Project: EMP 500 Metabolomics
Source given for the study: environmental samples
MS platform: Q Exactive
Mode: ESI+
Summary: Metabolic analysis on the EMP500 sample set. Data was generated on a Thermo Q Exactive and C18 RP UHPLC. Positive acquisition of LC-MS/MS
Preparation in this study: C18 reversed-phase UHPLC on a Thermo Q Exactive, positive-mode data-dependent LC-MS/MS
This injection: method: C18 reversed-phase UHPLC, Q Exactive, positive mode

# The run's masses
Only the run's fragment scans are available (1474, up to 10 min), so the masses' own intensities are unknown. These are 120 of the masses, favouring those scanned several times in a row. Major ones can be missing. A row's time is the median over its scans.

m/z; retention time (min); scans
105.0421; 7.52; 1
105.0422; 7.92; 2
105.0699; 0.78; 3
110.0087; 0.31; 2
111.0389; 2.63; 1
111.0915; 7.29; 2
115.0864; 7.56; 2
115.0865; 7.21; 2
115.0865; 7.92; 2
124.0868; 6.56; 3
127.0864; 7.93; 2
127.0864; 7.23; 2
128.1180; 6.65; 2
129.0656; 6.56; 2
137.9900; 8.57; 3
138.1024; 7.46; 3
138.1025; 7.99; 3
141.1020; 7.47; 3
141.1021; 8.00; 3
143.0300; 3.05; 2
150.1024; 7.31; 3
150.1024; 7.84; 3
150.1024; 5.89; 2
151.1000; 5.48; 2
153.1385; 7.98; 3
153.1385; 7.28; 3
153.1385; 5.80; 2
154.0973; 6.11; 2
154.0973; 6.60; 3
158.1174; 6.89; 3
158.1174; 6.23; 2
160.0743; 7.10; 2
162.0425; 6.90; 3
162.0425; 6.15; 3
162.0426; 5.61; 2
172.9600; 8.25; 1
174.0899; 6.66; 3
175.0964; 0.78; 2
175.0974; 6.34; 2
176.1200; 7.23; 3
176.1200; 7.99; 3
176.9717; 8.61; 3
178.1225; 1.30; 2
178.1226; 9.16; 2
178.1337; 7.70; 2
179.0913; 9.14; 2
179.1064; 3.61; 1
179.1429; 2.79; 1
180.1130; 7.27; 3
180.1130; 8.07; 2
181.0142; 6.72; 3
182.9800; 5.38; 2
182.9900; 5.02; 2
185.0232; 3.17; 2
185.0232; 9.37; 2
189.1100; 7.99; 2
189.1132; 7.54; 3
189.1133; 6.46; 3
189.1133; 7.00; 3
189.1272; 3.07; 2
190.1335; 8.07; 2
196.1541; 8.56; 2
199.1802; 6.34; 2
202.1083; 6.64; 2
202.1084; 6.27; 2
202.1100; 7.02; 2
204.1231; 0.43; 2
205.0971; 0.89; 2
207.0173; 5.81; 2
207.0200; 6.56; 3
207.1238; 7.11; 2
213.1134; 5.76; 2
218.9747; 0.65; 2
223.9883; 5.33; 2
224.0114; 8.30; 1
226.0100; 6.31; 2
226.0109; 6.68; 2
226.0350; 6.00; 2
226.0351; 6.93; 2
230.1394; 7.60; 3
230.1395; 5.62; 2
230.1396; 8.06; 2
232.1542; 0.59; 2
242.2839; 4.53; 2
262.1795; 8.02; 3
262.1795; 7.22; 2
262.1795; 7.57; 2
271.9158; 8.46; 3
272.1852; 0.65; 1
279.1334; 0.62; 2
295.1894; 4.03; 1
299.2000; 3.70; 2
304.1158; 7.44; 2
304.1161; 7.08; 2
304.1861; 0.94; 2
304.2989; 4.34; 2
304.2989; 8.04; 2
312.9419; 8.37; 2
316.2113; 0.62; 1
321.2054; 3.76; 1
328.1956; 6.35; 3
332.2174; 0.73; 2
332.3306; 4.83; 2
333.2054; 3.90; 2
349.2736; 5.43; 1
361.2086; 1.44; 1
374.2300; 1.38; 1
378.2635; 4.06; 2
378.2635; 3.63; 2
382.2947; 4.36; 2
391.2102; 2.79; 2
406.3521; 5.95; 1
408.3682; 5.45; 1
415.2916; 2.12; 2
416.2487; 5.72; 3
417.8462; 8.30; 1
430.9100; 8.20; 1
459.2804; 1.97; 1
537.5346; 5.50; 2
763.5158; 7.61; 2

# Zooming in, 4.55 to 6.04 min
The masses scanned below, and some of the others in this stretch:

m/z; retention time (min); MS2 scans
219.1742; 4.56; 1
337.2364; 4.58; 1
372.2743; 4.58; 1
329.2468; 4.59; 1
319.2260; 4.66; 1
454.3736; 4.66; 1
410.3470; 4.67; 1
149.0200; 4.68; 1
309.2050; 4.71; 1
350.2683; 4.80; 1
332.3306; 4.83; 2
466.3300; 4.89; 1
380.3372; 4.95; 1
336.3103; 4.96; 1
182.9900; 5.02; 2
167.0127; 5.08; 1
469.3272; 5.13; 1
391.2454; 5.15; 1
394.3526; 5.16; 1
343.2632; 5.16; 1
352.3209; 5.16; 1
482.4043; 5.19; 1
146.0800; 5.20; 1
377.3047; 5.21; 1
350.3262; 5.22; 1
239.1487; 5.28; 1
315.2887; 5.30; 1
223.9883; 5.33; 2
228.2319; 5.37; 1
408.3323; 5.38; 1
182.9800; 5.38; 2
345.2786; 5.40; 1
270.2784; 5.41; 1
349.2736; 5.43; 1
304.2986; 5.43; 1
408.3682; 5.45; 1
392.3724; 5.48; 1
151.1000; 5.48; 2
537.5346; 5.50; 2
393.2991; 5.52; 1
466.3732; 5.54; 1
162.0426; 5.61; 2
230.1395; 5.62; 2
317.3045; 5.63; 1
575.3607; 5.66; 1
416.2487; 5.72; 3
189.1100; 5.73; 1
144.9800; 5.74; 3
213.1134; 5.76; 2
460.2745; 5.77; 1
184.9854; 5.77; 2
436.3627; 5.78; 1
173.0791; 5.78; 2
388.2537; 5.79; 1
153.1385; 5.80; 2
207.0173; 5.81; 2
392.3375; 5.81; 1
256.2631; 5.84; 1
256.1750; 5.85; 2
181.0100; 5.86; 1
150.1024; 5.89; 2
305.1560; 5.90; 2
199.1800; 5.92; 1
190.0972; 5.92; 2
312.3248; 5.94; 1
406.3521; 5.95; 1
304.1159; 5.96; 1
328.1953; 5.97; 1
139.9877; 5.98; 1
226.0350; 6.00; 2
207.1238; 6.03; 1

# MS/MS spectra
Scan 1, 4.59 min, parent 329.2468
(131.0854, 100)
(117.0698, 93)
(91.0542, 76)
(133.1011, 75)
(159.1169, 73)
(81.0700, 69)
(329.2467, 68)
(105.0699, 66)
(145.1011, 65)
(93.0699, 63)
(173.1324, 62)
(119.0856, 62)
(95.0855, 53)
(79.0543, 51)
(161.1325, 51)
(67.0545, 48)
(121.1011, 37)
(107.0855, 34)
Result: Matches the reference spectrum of FA 22:6: C22H32O2, ion [M+H]+. (fatty acid).
Peak assignments: 329.2467 precursor; 173.1324 C13H17+; 161.1325 C12H17+; 159.1169 C12H15+; 145.1011 C11H13+; 133.1011 C10H13+; 131.0854 C10H11+; 121.1011 C9H13+; 119.0856 C9H11+; 117.0698 C9H9+; 107.0855 C8H11+; 105.0699 C8H9+; 95.0855 C7H11+; 93.0699 C7H9+; 91.0542 C7H7+; 81.0700 C6H9+; 79.0543 C6H7+; 67.0545 C5H7+

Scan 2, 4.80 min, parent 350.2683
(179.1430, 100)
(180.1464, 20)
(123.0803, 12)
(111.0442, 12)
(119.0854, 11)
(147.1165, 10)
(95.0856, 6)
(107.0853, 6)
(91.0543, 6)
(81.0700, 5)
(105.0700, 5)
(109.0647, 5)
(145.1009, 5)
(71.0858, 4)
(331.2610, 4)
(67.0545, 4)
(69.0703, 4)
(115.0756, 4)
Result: Composition C21H36NO3+; not identified further. (p = 1.00).
Peak assignments: 179.1430 C12H19O+; 147.1165 C11H15+; 145.1009 C11H13+; 123.0803 C8H11O+; 119.0854 C9H11+; 111.0442 C6H7O2+; 109.0647 C7H9O+; 107.0853 C8H11+; 105.0700 C8H9+; 95.0856 C7H11+; 91.0543 C7H7+; 81.0700 C6H9+; 71.0858 C5H11+; 67.0545 C5H7+

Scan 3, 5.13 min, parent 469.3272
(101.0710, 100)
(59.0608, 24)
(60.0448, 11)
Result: Tentative composition C28H46NaO4+. A better scan would help confirm this. Some main peaks are unassigned, so the spectrum may be mixed.

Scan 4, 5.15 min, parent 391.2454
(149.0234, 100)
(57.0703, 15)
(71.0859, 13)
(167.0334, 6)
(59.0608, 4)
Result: Ion C23H35O5+, likely [M+H]+ of C23H34O5; structure open. A better scan would help confirm this. (p = 0.71).
Peak assignments: 167.0334 C8H7O4+; 149.0234 C8H5O3+; 71.0859 C5H11+; 57.0703 C4H9+

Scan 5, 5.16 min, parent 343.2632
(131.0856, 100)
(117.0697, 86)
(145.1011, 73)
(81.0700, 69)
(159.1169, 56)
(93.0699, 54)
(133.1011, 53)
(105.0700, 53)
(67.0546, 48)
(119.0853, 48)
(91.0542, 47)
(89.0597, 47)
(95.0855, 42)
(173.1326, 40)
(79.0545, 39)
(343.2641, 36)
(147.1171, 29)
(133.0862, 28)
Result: Composition C23H35O2+; not identified further. (p = 1.00).
Peak assignments: 343.2641 precursor; 173.1326 C13H17+; 159.1169 C12H15+; 147.1171 C11H15+; 145.1011 C11H13+; 133.1011 C10H13+; 131.0856 C10H11+; 119.0853 C9H11+; 117.0697 C9H9+; 105.0700 C8H9+; 95.0855 C7H11+; 93.0699 C7H9+; 91.0542 C7H7+; 81.0700 C6H9+; 79.0545 C6H7+; 67.0546 C5H7+

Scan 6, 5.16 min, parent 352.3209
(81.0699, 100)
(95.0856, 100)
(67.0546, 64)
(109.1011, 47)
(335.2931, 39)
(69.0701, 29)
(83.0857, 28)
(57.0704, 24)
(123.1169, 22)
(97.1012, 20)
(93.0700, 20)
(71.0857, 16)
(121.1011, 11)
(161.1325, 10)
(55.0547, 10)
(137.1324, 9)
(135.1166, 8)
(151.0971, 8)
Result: Composition C22H42NO2+; not identified further. (p = 1.00).
Peak assignments: 335.2931 C22H39O2+ (NH3 lost); 161.1325 C12H17+; 137.1324 C10H17+; 135.1166 C10H15+; 123.1169 C9H15+; 121.1011 C9H13+; 109.1011 C8H13+; 97.1012 C7H13+; 95.0856 C7H11+; 93.0700 C7H9+; 83.0857 C6H11+; 81.0699 C6H9+; 71.0857 C5H11+; 69.0701 C5H9+; 67.0546 C5H7+; 57.0704 C4H9+; 55.0547 C4H7+

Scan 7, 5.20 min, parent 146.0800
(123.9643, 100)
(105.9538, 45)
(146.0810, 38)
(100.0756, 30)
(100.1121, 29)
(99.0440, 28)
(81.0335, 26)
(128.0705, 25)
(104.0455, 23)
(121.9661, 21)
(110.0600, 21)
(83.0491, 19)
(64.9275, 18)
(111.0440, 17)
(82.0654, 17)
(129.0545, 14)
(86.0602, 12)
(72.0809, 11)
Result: Tentative composition C6H12NO3+.

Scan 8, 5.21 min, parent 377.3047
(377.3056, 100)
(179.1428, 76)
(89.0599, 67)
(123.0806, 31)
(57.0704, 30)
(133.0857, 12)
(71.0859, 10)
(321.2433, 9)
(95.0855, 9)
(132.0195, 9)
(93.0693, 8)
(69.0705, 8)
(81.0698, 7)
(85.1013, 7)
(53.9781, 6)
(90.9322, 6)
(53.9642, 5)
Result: Tentative composition C24H41O3+. (p = 0.52).
Structure candidates for C24H40O3 [M+H]+, most likely first: 20% CCCCCc1oc(C=CCCCCCCCCCCC(=O)O)c(C)c1C (in silico); 80% other
Peak assignments: 377.3056 precursor; 321.2433 C20H33O3+ (C4H8 lost); 179.1428 C12H19O+; 123.0806 C8H11O+; 95.0855 C7H11+; 93.0693 C7H9+; 85.1013 C6H13+; 81.0698 C6H9+; 71.0859 C5H11+; 69.0705 C5H9+; 57.0704 C4H9+

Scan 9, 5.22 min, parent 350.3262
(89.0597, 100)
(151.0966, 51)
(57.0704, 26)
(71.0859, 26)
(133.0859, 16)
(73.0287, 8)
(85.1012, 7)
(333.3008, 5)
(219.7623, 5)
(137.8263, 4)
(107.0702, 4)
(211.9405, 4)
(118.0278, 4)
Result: [M+NH4]+ of C19H40O4; a weak lead is 2-[2-(2-tridecoxyethoxy)ethoxy]ethanol, CCCCCCCCCCCCCOCCOCCOCCO or something close to it. (p = 0.57).
Peak assignments: 333.3008 C19H41O4+ (NH3 lost); 151.0966 C6H15O4+; 85.1012 C6H13+; 73.0287 C3H5O2+; 71.0859 C5H11+; 57.0704 C4H9+

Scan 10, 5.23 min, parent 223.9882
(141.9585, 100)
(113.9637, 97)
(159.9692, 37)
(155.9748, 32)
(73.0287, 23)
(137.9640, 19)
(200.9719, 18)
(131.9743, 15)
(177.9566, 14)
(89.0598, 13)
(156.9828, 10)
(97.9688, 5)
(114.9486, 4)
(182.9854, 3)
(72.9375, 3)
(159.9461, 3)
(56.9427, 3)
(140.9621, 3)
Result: Likely inorganic or metal-containing ion. (p = 0.80)

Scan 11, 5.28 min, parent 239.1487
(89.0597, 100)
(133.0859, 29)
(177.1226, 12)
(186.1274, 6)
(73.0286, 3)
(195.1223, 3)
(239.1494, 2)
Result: Likely pentaethylene glycol, OCCOCCOCCOCCOCCO (C10H22O6, [M+H]+). (p = 0.88).
Structure candidates for C10H22O6 [M+H]+, most likely first: 88% pentaethylene glycol, OCCOCCOCCOCCOCCO; 12% other
Peak assignments: 239.1494 precursor; 133.0859 C6H13O3+; 89.0597 C4H9O2+

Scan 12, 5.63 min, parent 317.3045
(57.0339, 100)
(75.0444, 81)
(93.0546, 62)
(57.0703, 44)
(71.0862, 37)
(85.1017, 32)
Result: [M+H]+ of C19H40O3. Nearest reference: MG O-16:0; the fit is partial. Belongs to ether monoacylglycerol.
Peak assignments: 93.0546 C3H9O3+; 85.1017 C6H13+; 75.0444 C3H7O2+; 71.0862 C5H11+; 57.0703 C4H9+; 57.0339 C3H5O+

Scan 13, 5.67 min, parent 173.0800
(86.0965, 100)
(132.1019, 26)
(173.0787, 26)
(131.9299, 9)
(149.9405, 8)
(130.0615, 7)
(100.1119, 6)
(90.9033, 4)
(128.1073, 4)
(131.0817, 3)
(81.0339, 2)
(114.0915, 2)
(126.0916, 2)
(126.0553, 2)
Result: No confident formula. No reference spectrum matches.

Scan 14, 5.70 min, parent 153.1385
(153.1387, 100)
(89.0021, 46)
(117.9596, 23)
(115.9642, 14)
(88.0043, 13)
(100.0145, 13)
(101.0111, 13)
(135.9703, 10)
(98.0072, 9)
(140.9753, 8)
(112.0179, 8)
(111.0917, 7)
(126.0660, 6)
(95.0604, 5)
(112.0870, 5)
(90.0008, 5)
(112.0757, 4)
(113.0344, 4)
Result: Tentative composition C9H17N2+. A better scan would help confirm this. Some main peaks are unassigned, so the spectrum may be mixed.

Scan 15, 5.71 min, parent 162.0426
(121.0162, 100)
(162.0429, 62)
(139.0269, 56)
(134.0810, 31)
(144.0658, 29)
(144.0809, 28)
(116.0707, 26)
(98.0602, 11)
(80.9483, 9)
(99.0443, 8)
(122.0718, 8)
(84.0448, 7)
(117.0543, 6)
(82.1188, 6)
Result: Fragments with one fitting formula: 99.0443 C5H7O2+, 98.0602 C5H8NO+, 84.0448 C4H6NO+. No confident formula. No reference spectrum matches.

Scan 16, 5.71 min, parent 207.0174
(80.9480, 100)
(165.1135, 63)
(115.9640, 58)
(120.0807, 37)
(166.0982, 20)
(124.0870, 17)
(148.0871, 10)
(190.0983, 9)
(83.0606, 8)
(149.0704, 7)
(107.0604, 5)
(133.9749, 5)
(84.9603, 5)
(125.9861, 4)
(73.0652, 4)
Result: Fragments with one fitting formula: 83.0606 C4H7N2+. No confident formula. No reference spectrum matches.

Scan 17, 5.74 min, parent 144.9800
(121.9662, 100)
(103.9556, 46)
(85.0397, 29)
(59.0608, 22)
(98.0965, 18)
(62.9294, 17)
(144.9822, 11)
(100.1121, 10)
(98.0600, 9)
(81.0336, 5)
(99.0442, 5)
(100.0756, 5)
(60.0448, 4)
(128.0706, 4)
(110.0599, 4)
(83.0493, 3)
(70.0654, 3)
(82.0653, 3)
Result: Likely inorganic or metal-containing ion. A better scan would help confirm this. (p = 0.78)

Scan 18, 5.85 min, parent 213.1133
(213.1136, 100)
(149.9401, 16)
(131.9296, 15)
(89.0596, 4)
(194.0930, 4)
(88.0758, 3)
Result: Likely inorganic or metal-containing ion. A better scan would help confirm this. (p = 0.78)

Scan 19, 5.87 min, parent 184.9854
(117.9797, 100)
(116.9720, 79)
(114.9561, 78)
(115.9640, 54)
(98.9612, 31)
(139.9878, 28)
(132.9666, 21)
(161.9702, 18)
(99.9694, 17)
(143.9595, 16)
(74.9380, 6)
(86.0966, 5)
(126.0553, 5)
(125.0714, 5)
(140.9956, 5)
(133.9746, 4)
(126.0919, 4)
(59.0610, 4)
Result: Likely inorganic or metal-containing ion. (p = 0.80)

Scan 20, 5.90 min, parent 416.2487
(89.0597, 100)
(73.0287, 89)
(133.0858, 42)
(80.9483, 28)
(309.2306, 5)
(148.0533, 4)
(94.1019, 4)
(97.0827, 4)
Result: Ion C17H38NO10+, likely [M+NH4]+ of C17H34O10; structure open. (p = 0.88). Class: Carboxylic acids and derivatives.
Structure candidates for C17H34O10 [M+NH4]+, most likely first: 21% O=COCCOCCOCCOCCOCCOCCOCCOCCO (in silico); 79% other
Peak assignments: 133.0858 C6H13O3+; 89.0597 C4H9O2+; 73.0287 C3H5O2+

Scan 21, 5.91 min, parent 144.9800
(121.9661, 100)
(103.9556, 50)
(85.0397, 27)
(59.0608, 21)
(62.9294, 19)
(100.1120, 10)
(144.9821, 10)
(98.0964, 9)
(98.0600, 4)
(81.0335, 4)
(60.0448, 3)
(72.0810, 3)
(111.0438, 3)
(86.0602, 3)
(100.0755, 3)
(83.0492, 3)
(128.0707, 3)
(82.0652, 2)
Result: Likely inorganic or metal-containing ion. A better scan would help confirm this. (p = 0.78)

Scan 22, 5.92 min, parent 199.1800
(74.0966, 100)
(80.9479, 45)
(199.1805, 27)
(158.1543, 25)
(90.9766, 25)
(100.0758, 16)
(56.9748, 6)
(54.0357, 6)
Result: Ion C11H23N2O+, likely [M+H]+ of C11H22N2O; structure open. (p = 0.81).
Structure candidates for C11H22N2O [M+H]+, most likely first: 34% 3-cyclohexyl-1,1-diethylurea, CCN(CC)C(=O)NC1CCCCC1; 66% other
Peak assignments: 199.1805 precursor; 158.1543 C9H20NO+ (C2H3N lost); 100.0758 C5H10NO+ (C6H13N lost); 74.0966 C4H12N+

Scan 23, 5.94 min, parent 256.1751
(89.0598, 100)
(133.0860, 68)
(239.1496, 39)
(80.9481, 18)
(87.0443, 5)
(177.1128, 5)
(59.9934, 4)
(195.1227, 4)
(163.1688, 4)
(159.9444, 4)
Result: Likely pentaethylene glycol, OCCOCCOCCOCCOCCO (C10H22O6, [M+NH4]+). (p = 0.90). Class: Organooxygen compounds.
Structure candidates for C10H22O6 [M+NH4]+, most likely first: 90% pentaethylene glycol, OCCOCCOCCOCCOCCO; 10% other
Peak assignments: 239.1496 C10H23O6+ (NH3 lost); 195.1227 C8H19O5+ (C2H7NO lost); 177.1128 C8H17O4+; 133.0860 C6H13O3+; 89.0598 C4H9O2+; 87.0443 C4H7O2+

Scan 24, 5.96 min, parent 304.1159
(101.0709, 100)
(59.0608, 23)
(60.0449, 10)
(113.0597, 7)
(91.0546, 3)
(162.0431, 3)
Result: Fragments with one fitting formula: 113.0597 C6H9O2+, 101.0709 C4H9N2O+, 60.0449 C2H6NO+, 59.0608 C2H7N2+. No confident formula. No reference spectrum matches.

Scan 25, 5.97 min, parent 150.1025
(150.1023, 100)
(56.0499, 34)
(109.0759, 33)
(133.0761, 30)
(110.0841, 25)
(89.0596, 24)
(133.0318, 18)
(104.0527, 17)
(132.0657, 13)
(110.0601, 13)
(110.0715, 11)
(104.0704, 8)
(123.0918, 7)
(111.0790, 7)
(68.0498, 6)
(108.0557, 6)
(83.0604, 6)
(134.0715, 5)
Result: Tentative composition C8H12N3+. (p = 0.81).
Peak assignments: 150.1023 precursor; 134.0715 C7H8N3+ (CH4 lost); 133.0761 C8H9N2+ (NH3 lost); 123.0918 C7H11N2+ (HCN lost); 110.0715 C5H8N3+ (C3H4 lost); 109.0759 C6H9N2+ (C2H3N lost); 108.0557 C5H6N3+ (C3H6 lost); 83.0604 C4H7N2+ (C4H5N lost); 68.0498 C4H6N+ (C4H6N2 lost); 56.0499 C3H6N+ (C5H6N2 lost)

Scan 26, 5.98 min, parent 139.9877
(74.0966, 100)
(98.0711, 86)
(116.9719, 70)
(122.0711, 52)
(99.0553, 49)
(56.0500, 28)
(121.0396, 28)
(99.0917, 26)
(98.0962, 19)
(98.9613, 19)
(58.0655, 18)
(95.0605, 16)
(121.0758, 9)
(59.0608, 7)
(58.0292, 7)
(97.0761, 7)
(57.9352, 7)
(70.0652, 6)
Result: No confident formula. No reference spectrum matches.

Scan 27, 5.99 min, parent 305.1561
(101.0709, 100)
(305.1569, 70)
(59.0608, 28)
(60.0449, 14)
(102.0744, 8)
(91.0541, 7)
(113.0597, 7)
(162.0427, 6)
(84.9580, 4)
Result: Composition C12H26NaO7+; not identified further. Another ion of the same compound would help confirm this. Some main peaks are unassigned, so the spectrum may be mixed.

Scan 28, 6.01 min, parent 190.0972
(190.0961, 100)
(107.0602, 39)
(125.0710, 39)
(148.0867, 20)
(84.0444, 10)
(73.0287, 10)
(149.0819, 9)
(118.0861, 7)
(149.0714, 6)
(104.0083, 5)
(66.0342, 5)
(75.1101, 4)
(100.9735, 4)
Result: Ion C10H12N3O+, likely [M+H]+ of C10H11N3O; structure open. (p = 0.70).
Structure candidates for C10H11N3O [M+H]+, most likely first: 12% Cc1cc(C)n2c(=O)cc(C)nc2n1 (in silico); 88% other
Peak assignments: 190.0961 precursor; 149.0714 C8H9N2O+ (C2H3N lost); 148.0867 C8H10N3+ (C2H2O lost); 125.0710 C6H9N2O+ (C4H3N lost); 107.0602 C6H7N2+ (C4H5NO lost); 84.0444 C4H6NO+; 66.0342 C4H4N+

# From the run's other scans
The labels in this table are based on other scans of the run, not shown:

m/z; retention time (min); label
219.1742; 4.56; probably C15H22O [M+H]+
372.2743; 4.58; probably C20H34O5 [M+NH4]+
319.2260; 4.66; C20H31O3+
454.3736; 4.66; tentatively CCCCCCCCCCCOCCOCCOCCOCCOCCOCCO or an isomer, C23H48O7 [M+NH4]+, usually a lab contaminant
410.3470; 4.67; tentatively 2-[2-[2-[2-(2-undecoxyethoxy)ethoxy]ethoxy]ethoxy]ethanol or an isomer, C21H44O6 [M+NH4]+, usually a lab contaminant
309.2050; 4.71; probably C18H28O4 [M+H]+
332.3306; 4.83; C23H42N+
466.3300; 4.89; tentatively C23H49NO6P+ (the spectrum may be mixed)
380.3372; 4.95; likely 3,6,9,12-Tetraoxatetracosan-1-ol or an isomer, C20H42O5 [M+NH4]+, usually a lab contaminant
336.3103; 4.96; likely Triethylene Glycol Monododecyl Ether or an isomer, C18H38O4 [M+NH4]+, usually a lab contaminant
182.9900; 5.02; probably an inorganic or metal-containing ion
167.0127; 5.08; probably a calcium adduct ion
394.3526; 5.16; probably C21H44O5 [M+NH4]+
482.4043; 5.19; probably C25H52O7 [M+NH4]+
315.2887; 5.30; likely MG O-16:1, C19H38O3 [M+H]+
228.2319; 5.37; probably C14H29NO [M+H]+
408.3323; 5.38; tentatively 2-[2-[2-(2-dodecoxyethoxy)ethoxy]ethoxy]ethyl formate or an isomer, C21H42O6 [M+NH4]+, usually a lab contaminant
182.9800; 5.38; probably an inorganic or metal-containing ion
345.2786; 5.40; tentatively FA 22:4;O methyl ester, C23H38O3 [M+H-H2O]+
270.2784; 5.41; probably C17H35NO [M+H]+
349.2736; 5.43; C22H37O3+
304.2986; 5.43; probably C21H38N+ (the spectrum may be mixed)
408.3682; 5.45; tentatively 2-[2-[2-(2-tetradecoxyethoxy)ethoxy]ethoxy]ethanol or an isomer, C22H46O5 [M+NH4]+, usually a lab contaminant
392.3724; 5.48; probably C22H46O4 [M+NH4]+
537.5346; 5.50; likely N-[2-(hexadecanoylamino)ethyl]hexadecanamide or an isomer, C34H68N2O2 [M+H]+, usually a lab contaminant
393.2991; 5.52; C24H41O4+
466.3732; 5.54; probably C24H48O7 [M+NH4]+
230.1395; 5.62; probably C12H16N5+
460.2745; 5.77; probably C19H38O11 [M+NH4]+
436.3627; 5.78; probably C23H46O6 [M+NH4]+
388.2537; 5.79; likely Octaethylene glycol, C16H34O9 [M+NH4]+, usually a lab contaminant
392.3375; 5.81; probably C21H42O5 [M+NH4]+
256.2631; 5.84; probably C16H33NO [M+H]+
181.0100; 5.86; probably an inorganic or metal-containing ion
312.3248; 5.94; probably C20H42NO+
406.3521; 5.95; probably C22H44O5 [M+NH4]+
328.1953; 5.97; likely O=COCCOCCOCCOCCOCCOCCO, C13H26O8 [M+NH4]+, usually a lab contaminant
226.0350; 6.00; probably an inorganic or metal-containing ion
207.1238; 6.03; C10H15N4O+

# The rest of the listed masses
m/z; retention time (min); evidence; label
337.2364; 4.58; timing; probably [M+H-H2O]+ of the molecule that gives 372.2743 (C20H34O5)
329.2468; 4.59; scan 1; putatively FA 22:6, C22H32O2 [M+H]+
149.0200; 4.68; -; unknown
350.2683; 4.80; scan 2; C21H36NO3+
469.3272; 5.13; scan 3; tentatively C28H46NaO4+ (the spectrum may be mixed)
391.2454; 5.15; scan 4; probably C23H34O5 [M+H]+
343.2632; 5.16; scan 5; C23H35O2+
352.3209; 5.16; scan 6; C22H42NO2+
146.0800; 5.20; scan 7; tentatively C6H12NO3+
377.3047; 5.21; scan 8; tentatively C24H41O3+
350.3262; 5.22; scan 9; tentatively 2-[2-(2-tridecoxyethoxy)ethoxy]ethanol or an isomer, C19H40O4 [M+NH4]+, usually a lab contaminant
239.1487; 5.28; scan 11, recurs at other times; likely pentaethylene glycol, C10H22O6 [M+H]+, usually a lab contaminant (perhaps background, or a peak's tail)
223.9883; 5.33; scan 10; probably an inorganic or metal-containing ion
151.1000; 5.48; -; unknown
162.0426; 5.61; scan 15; unknown
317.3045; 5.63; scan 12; tentatively MG O-16:0 or an isomer, C19H40O3 [M+H]+
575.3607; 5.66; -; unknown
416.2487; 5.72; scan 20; probably C17H34O10 [M+NH4]+
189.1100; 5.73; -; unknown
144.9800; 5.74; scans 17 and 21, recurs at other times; probably an inorganic or metal-containing ion (perhaps background, or a peak's tail)
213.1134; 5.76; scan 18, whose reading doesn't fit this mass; unknown
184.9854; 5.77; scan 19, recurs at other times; probably an inorganic or metal-containing ion (perhaps background, or a peak's tail)
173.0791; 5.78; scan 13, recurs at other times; unknown (perhaps background, or a peak's tail)
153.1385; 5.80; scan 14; tentatively C9H17N2+ (the spectrum may be mixed)
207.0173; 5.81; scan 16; unknown
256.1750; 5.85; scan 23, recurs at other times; likely pentaethylene glycol, C10H22O6 [M+NH4]+, usually a lab contaminant (perhaps background, or a peak's tail)
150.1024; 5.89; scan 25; tentatively C8H12N3+
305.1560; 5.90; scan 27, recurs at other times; probably C12H26NaO7+ (the spectrum may be mixed) (perhaps background, or a peak's tail)
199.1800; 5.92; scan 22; probably C11H22N2O [M+H]+
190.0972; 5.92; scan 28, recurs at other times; probably C10H11N3O [M+H]+ (perhaps background, or a peak's tail)
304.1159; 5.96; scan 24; unknown
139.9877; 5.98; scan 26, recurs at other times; unknown (perhaps background, or a peak's tail)

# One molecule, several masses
- At 4.58 min, 2 masses probably come from one molecule, C20H34O5: 372.2743 [M+NH4]+ and 337.2364 [M+H-H2O]+.